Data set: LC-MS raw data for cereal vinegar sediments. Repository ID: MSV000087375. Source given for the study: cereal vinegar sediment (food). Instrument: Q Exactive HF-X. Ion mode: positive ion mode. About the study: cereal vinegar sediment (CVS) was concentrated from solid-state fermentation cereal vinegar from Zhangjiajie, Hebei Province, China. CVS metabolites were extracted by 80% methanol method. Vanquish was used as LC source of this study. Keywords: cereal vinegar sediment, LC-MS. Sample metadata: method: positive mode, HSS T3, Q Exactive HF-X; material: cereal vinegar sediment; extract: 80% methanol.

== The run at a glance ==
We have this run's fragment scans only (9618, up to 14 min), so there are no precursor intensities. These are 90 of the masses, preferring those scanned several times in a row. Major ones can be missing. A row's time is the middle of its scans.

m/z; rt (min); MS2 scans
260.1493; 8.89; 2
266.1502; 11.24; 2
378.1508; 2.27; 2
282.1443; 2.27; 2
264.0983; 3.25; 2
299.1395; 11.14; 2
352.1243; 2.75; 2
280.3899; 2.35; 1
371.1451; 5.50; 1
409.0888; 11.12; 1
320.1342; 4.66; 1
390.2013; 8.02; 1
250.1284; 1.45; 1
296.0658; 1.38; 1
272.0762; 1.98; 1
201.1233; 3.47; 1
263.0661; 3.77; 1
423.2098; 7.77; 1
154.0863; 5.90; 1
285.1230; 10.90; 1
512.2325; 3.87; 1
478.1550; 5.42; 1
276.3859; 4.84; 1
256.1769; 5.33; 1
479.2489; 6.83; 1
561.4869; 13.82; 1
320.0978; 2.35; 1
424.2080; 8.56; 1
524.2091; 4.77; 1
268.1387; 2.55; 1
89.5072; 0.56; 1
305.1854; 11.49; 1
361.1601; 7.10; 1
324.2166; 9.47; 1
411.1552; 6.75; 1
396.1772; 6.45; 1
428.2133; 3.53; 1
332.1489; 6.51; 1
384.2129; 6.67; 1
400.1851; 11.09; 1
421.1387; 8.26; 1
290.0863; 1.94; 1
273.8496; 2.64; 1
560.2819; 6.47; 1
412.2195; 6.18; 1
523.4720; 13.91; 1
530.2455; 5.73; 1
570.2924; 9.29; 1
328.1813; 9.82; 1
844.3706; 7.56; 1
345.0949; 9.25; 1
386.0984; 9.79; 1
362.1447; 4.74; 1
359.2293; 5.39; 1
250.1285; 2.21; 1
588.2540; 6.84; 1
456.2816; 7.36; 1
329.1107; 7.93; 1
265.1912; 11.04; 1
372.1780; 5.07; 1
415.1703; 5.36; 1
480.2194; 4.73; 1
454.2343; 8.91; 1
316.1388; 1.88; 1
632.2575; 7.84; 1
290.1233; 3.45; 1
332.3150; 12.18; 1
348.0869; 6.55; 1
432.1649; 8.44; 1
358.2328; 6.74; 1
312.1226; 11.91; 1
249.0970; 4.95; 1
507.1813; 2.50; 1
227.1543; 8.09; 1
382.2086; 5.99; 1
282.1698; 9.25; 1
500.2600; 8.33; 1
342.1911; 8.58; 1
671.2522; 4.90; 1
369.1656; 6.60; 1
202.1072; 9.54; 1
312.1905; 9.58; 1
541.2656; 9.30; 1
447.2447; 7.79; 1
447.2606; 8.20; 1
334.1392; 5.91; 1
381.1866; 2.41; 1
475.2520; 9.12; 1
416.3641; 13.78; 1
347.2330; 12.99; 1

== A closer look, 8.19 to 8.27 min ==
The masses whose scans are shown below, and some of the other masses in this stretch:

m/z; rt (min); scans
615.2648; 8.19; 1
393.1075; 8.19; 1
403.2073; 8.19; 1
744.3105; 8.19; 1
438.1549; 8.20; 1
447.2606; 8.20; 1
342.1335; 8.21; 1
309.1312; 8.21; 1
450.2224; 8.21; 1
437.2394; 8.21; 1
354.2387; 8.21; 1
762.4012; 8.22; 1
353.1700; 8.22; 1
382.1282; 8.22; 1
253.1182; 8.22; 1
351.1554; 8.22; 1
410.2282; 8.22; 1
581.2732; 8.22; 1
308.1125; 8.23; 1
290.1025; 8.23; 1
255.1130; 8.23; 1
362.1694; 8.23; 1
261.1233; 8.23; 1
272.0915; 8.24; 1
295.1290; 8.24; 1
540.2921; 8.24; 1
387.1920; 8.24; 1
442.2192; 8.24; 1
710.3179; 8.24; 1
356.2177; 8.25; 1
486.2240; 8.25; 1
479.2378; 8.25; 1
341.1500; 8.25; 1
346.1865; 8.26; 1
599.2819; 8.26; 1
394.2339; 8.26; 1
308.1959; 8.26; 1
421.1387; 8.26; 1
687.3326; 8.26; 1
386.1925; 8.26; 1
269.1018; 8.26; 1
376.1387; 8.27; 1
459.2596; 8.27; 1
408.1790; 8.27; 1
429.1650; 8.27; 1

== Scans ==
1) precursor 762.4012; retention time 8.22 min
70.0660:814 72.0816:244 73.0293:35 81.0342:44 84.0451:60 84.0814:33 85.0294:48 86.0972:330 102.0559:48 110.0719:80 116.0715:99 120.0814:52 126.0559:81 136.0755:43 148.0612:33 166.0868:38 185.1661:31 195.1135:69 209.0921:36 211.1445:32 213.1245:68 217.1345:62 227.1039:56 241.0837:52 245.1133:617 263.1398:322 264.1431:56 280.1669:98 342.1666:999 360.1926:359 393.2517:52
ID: Low-mass fragments fit 126.0559 C6H8NO2+, 120.0814 C8H10N+, 116.0715 C5H10NO2+, 110.0719 C5H8N3+, 86.0972 C5H12N+, 84.0451 C4H6NO+, 72.0816 C4H10N+, 70.0660 C4H8N+. No confident formula. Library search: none.

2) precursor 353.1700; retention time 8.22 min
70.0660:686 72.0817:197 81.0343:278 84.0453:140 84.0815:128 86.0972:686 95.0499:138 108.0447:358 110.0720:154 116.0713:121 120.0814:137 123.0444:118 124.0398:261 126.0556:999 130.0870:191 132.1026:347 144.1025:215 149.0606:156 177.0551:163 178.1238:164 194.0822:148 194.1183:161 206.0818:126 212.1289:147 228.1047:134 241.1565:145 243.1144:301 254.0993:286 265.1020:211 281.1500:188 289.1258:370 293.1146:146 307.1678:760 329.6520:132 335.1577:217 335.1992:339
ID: Best ion formula, uncertain: C17H25N2O6+. Another ion of the same compound would help confirm this. Confidence 0.69.
Peak formulas, by exact mass: 70.0660 = C4H8N+; 72.0817 = C4H10N+; 81.0343 = C5H5O+; 84.0453 = C4H6NO+; 84.0815 = C5H10N+; 86.0972 = C5H12N+; 95.0499 = C6H7O+; 108.0447 = C6H6NO+; 116.0713 = C5H10NO2+; 120.0814 = C8H10N+; 123.0444 = C7H7O2+; 124.0398 = C6H6NO2+; 126.0556 = C6H8NO2+; 130.0870 = C6H12NO2+; 132.1026 = C6H14NO2+; 144.1025 = C7H14NO2+; 149.0606 = C9H9O2+; 177.0551 = C10H9O3+; 178.1238 = C11H16NO+; 194.0822 = C10H12NO3+; 194.1183 = C11H16NO2+; 206.0818 = C11H12NO3+; 212.1289 = C11H18NO3+; 241.1565 = C12H21N2O3+; 243.1144 = C14H15N2O2+; 281.1500 = C14H21N2O4+; 293.1146 = C14H17N2O5+; 307.1678 = C16H23N2O4+

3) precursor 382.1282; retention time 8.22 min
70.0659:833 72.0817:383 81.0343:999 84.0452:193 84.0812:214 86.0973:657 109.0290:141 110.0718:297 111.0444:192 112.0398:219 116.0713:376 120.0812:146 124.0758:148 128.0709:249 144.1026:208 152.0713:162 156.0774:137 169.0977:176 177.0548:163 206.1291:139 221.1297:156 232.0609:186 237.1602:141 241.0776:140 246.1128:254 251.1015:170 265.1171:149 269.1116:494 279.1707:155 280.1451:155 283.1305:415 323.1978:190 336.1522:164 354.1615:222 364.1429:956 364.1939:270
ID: Low-mass fragments fit 169.0977 C8H13N2O2+, 156.0774 C6H10N3O2+, 152.0713 C8H10NO2+, 144.1026 C7H14NO2+, 128.0709 C6H10NO2+, 120.0812 C8H10N+, 116.0713 C5H10NO2+, 112.0398 C5H6NO2+, 111.0444 C6H7O2+, 110.0718 C5H8N3+, 109.0290 C6H5O2+, 86.0973 C5H12N+, 84.0812 C5H10N+, 84.0452 C4H6NO+, 81.0343 C5H5O+, 72.0817 C4H10N+, 70.0659 C4H8N+. No confident formula. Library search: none.

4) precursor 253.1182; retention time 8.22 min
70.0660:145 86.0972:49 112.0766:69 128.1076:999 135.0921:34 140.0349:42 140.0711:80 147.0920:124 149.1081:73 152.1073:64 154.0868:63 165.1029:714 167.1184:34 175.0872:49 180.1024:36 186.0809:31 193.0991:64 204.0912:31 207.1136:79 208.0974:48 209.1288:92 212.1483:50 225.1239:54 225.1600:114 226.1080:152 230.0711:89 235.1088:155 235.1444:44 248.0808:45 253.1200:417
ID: C12H17N2O4+; most likely C12H16N2O4 as [M+H]+. No structure assigned. Confidence 0.83.
Peak formulas, by exact mass: 70.0660 = C4H8N+; 86.0972 = C5H12N+; 112.0766 = C6H10NO+; 128.1076 = C7H14NO+; 140.0349 = C6H6NO3+; 140.0711 = C7H10NO2+; 147.0920 = C9H11N2+; 149.1081 = C9H13N2+; 152.1073 = C9H14NO+; 154.0868 = C8H12NO2+; 165.1029 = C9H13N2O+; 175.0872 = C10H11N2O+; 207.1136 = C11H15N2O2+; 208.0974 = C11H14NO3+; 209.1288 = C11H17N2O2+; 225.1239 = C11H17N2O3+; 226.1080 = C11H16NO4+; 235.1088 = C12H15N2O3+; 253.1200 = C12H17N2O4+ (precursor)

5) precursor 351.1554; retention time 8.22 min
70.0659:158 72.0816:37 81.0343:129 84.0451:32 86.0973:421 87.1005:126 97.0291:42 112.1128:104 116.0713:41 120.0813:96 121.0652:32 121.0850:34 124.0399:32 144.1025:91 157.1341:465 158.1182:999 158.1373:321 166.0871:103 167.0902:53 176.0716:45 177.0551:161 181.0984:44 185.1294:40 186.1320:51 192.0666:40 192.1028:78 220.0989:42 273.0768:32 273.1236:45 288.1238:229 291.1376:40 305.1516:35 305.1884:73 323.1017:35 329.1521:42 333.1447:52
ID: Best ion formula, uncertain: C17H23N2O6+. Confidence 0.80.
Peak formulas, by exact mass: 70.0659 = C4H8N+; 81.0343 = C5H5O+; 86.0973 = C5H12N+; 97.0291 = C5H5O2+; 112.1128 = C7H14N+; 116.0713 = C5H10NO2+; 120.0813 = C8H10N+; 144.1025 = C7H14NO2+; 157.1341 = C8H17N2O+; 158.1182 = C8H16NO2+; 166.0871 = C9H12NO2+; 176.0716 = C10H10NO2+; 177.0551 = C10H9O3+; 181.0984 = C9H13N2O2+; 192.0666 = C10H10NO3+; 192.1028 = C11H14NO2+; 273.1236 = C15H17N2O3+; 288.1238 = C16H18NO4+

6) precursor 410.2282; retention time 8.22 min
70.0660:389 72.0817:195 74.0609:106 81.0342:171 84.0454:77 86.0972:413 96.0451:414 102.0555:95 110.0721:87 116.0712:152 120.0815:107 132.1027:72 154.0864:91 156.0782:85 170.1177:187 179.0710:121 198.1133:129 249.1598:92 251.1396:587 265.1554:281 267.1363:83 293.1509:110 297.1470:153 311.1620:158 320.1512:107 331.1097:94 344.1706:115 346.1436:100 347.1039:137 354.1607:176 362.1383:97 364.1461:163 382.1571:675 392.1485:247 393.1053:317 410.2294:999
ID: C20H32N3O6+; most likely C20H31N3O6 as [M+H]+. No structure assigned. This scan alone may not settle the call. Confidence 0.78.
Peak formulas, by exact mass: 70.0660 = C4H8N+; 72.0817 = C4H10N+; 74.0609 = C3H8NO+; 81.0342 = C5H5O+; 84.0454 = C4H6NO+; 86.0972 = C5H12N+; 96.0451 = C5H6NO+; 102.0555 = C4H8NO2+; 110.0721 = C5H8N3+; 116.0712 = C5H10NO2+; 120.0815 = C8H10N+; 132.1027 = C6H14NO2+; 154.0864 = C8H12NO2+; 156.0782 = C6H10N3O2+; 170.1177 = C9H16NO2+; 179.0710 = C10H11O3+; 198.1133 = C10H16NO3+; 251.1396 = C13H19N2O3+; 265.1554 = C14H21N2O3+; 293.1509 = C15H21N2O4+; 297.1470 = C14H21N2O5+; 311.1620 = C15H23N2O5+; 320.1512 = C17H22NO5+; 410.2294 = C20H32N3O6+ (precursor)

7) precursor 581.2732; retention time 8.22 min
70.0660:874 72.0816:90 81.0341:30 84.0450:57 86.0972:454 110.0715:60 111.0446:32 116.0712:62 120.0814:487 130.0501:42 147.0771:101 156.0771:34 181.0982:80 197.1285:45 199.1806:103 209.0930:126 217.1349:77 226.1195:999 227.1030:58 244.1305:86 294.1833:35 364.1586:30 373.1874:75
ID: Low-mass fragments fit 147.0771 C5H11N2O3+, 120.0814 C8H10N+, 116.0712 C5H10NO2+, 110.0715 C5H8N3+, 86.0972 C5H12N+, 84.0450 C4H6NO+, 72.0816 C4H10N+, 70.0660 C4H8N+. No confident formula. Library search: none.

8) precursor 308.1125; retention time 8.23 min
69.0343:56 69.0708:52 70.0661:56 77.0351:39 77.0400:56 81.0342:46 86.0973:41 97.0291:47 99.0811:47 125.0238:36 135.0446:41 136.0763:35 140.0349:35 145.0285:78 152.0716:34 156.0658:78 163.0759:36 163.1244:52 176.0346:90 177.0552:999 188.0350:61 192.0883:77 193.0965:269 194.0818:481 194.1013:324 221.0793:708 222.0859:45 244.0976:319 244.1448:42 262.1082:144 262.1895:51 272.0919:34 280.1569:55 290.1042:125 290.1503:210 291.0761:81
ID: C15H18NO6+; most likely C15H17NO6 as [M+H]+. No structure assigned. Confidence 0.83.
Peak formulas, by exact mass: 69.0343 = C4H5O+; 69.0708 = C5H9+; 70.0661 = C4H8N+; 81.0342 = C5H5O+; 86.0973 = C5H12N+; 97.0291 = C5H5O2+; 99.0811 = C6H11O+; 135.0446 = C8H7O2+; 145.0285 = C9H5O2+; 156.0658 = C7H10NO3+; 176.0346 = C9H6NO3+; 177.0552 = C10H9O3+; 188.0350 = C10H6NO3+; 192.0883 = C7H14NO5+; 194.0818 = C10H12NO3+; 244.0976 = C14H14NO3+; 262.1082 = C14H16NO4+; 290.1042 = C15H16NO5+

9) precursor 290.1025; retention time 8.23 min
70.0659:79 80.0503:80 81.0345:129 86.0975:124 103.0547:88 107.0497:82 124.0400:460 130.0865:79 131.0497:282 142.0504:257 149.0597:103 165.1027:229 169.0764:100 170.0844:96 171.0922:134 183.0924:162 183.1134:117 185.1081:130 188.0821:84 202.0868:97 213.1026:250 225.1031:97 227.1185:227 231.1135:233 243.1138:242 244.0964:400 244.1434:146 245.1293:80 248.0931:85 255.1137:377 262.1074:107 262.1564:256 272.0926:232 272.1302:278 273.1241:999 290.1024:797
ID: Likely metal adduct ion. Confidence 0.60.

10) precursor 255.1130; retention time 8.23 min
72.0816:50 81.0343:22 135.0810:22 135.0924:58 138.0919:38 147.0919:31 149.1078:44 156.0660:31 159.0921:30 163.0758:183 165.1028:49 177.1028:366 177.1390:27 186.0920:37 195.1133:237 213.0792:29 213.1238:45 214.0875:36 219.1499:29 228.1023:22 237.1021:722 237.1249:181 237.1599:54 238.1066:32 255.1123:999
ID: Low-mass fragments fit 149.1078 C9H13N2+, 138.0919 C8H12NO+, 135.0924 C8H11N2+, 72.0816 C4H10N+. No confident formula. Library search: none.

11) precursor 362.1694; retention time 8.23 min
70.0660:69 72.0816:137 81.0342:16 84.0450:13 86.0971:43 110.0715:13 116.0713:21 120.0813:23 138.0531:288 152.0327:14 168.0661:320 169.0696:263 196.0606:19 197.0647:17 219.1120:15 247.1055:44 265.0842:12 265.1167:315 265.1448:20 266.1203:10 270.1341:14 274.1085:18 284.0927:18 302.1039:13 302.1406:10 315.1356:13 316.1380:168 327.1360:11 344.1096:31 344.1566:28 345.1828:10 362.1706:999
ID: Low-mass fragments fit 168.0661 C8H10NO3+, 120.0813 C8H10N+, 116.0713 C5H10NO2+, 86.0971 C5H12N+, 81.0342 C5H5O+, 72.0816 C4H10N+, 70.0660 C4H8N+. No confident formula. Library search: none.

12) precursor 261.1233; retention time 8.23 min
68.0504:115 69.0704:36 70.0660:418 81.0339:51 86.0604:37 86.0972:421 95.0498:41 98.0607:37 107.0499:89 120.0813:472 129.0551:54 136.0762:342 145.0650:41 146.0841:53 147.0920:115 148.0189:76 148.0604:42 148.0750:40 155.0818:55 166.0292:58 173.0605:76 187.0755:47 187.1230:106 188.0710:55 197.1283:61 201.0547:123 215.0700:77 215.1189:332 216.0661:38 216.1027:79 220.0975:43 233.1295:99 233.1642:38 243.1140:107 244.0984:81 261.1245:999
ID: Composition C14H17N2O3+; not identified further. May be an in-source fragment. Confidence 1.00.
Peak formulas, by exact mass: 68.0504 = C4H6N+; 69.0704 = C5H9+; 70.0660 = C4H8N+; 81.0339 = C5H5O+; 86.0604 = C4H8NO+; 86.0972 = C5H12N+; 95.0498 = C6H7O+; 98.0607 = C5H8NO+; 107.0499 = C7H7O+; 120.0813 = C8H10N+; 129.0551 = C6H9O3+; 136.0762 = C8H10NO+; 145.0650 = C10H9O+; 146.0841 = C9H10N2+•; 147.0920 = C9H11N2+; 155.0818 = C7H11N2O2+; 173.0605 = C11H9O2+; 187.0755 = C12H11O2+; 187.1230 = C12H15N2+; 188.0710 = C11H10NO2+; 201.0547 = C12H9O3+; 215.1189 = C13H15N2O+; 216.0661 = C12H10NO3+; 216.1027 = C13H14NO2+; 220.0975 = C12H14NO3+; 233.1295 = C13H17N2O2+; 243.1140 = C14H15N2O2+; 244.0984 = C14H14NO3+; 261.1245 = C14H17N2O3+ (precursor)

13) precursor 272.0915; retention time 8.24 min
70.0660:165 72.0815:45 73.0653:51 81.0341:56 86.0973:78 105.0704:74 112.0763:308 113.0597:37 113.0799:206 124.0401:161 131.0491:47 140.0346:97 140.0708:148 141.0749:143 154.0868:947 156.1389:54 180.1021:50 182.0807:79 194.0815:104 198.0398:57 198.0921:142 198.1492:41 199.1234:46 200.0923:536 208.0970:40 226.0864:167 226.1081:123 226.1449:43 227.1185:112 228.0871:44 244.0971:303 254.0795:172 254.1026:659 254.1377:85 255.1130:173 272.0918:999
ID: Best ion formula, uncertain: C15H14NO4+.

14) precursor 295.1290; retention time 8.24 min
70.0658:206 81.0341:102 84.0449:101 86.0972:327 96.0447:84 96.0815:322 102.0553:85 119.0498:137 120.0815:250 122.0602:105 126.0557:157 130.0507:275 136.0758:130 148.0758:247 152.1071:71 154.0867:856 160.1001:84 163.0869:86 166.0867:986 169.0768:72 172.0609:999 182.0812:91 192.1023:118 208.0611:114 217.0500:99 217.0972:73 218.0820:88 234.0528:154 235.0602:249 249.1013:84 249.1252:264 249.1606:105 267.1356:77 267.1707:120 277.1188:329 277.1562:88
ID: C14H19N2O5+; most likely C14H18N2O5 as [M+H]+. No structure assigned. Confidence 0.95.
Peak formulas, by exact mass: 70.0658 = C4H8N+; 81.0341 = C5H5O+; 84.0449 = C4H6NO+; 86.0972 = C5H12N+; 96.0447 = C5H6NO+; 96.0815 = C6H10N+; 102.0553 = C4H8NO2+; 119.0498 = C8H7O+; 120.0815 = C8H10N+; 122.0602 = C7H8NO+; 126.0557 = C6H8NO2+; 130.0507 = C5H8NO3+; 136.0758 = C8H10NO+; 148.0758 = C9H10NO+; 152.1071 = C9H14NO+; 154.0867 = C8H12NO2+; 163.0869 = C9H11N2O+; 166.0867 = C9H12NO2+; 169.0768 = C11H9N2+; 172.0609 = C7H10NO4+; 182.0812 = C9H12NO3+; 192.1023 = C11H14NO2+; 208.0611 = C10H10NO4+; 217.0500 = C12H9O4+; 217.0972 = C12H13N2O2+; 218.0820 = C12H12NO3+; 234.0528 = C12H10O5+•; 235.0602 = C12H11O5+; 249.1252 = C13H17N2O3+; 267.1356 = C13H19N2O4+; 277.1188 = C14H17N2O4+

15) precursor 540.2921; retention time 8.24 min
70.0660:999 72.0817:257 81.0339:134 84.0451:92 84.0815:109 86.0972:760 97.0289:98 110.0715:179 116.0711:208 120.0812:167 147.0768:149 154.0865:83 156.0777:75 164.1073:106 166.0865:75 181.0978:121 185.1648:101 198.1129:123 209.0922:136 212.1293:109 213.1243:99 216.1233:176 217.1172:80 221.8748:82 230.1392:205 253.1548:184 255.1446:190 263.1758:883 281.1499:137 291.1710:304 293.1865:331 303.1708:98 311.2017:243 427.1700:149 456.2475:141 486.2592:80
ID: Low-mass fragments fit 156.0777 C6H10N3O2+, 147.0768 C5H11N2O3+, 120.0812 C8H10N+, 116.0711 C5H10NO2+, 110.0715 C5H8N3+, 97.0289 C5H5O2+, 86.0972 C5H12N+, 84.0815 C5H10N+, 84.0451 C4H6NO+, 81.0339 C5H5O+, 72.0817 C4H10N+, 70.0660 C4H8N+. Formula candidates: C26H42N3O9+ 0.14. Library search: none.

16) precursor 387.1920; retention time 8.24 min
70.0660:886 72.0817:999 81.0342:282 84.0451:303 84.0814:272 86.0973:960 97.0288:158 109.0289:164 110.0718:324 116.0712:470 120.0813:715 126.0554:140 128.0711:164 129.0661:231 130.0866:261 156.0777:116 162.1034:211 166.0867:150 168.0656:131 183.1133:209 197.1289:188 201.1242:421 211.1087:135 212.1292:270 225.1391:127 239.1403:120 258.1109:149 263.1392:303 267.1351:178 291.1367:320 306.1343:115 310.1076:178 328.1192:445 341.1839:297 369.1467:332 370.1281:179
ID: Losses from the precursor: C3H9N to 328.1192. Low-mass fragments fit 162.1034 C9H12N3+, 156.0777 C6H10N3O2+, 130.0866 C6H12NO2+, 129.0661 C5H9N2O2+, 128.0711 C6H10NO2+, 126.0554 C6H8NO2+, 120.0813 C8H10N+, 116.0712 C5H10NO2+, 110.0718 C5H8N3+, 109.0289 C6H5O2+, 97.0288 C5H5O2+, 86.0973 C5H12N+, 84.0814 C5H10N+, 84.0451 C4H6NO+, 81.0342 C5H5O+, 72.0817 C4H10N+, 70.0660 C4H8N+. No confident formula. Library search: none.

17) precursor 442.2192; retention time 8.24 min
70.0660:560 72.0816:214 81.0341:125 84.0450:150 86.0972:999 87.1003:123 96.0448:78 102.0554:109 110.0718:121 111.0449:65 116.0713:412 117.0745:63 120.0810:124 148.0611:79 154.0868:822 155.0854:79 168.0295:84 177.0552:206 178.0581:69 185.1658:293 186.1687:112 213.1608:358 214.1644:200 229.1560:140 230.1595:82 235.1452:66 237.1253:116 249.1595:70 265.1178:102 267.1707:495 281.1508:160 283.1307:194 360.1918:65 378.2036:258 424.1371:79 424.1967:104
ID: Best ion formula, uncertain: C20H32N3O8+. Another ion of the same compound would help confirm this. Confidence 0.51.
Peak formulas, by exact mass: 70.0660 = C4H8N+; 72.0816 = C4H10N+; 81.0341 = C5H5O+; 84.0450 = C4H6NO+; 86.0972 = C5H12N+; 96.0448 = C5H6NO+; 102.0554 = C4H8NO2+; 110.0718 = C5H8N3+; 111.0449 = C6H7O2+; 116.0713 = C5H10NO2+; 120.0810 = C8H10N+; 148.0611 = C5H10NO4+; 154.0868 = C8H12NO2+; 155.0854 = C12H11+; 168.0295 = C7H6NO4+; 177.0552 = C10H9O3+; 185.1658 = C10H21N2O+; 213.1608 = C11H21N2O2+; 229.1560 = C11H21N2O3+; 235.1452 = C13H19N2O2+; 237.1253 = C12H17N2O3+; 267.1707 = C14H23N2O3+; 281.1508 = C14H21N2O4+; 283.1307 = C13H19N2O5+; 378.2036 = C19H28N3O5+

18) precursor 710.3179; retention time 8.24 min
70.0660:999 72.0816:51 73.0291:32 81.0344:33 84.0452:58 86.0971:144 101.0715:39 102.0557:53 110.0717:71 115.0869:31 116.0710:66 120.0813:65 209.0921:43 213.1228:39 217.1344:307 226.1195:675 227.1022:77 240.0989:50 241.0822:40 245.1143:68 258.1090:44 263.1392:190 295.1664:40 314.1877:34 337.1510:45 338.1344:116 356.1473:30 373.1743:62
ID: Low-mass fragments fit 120.0813 C8H10N+, 116.0710 C5H10NO2+, 110.0717 C5H8N3+, 102.0557 C4H8NO2+, 86.0971 C5H12N+, 84.0452 C4H6NO+, 72.0816 C4H10N+, 70.0660 C4H8N+. No confident formula. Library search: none.

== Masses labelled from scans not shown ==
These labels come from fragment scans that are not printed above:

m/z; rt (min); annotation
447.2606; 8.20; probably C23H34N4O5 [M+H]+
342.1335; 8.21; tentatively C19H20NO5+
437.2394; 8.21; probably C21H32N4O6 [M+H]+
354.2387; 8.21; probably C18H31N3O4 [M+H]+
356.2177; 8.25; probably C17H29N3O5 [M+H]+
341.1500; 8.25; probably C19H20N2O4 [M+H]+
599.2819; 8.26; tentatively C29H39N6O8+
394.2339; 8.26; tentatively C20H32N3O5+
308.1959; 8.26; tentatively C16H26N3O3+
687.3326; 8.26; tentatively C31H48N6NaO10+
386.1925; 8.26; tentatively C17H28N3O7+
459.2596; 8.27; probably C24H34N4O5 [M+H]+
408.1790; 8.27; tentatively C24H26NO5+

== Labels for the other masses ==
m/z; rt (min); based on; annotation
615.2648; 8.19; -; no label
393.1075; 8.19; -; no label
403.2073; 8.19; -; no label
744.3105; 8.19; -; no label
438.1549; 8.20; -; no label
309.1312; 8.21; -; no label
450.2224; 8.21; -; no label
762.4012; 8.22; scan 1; no label
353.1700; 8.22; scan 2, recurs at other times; tentatively C17H25N2O6+ (perhaps background, or a peak's tail)
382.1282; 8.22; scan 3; no label
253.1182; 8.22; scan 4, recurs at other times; probably C12H16N2O4 [M+H]+ (perhaps background, or a peak's tail)
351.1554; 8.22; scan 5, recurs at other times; tentatively C17H23N2O6+ (perhaps background, or a peak's tail)
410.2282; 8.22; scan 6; probably C20H31N3O6 [M+H]+
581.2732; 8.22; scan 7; no label
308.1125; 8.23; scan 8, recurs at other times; probably C15H17NO6 [M+H]+ (perhaps background, or a peak's tail)
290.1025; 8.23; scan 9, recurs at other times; probably a metal adduct ion (perhaps background, or a peak's tail)
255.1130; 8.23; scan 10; no label
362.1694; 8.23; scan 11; no label
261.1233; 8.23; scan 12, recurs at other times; C14H17N2O3+ (perhaps background, or a peak's tail)
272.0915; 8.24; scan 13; tentatively C15H14NO4+
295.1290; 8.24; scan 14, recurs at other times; probably C14H18N2O5 [M+H]+ (perhaps background, or a peak's tail)
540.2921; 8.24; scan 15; no label
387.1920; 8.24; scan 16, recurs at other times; no label (perhaps background, or a peak's tail)
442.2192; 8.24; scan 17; tentatively C20H32N3O8+
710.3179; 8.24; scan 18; no label
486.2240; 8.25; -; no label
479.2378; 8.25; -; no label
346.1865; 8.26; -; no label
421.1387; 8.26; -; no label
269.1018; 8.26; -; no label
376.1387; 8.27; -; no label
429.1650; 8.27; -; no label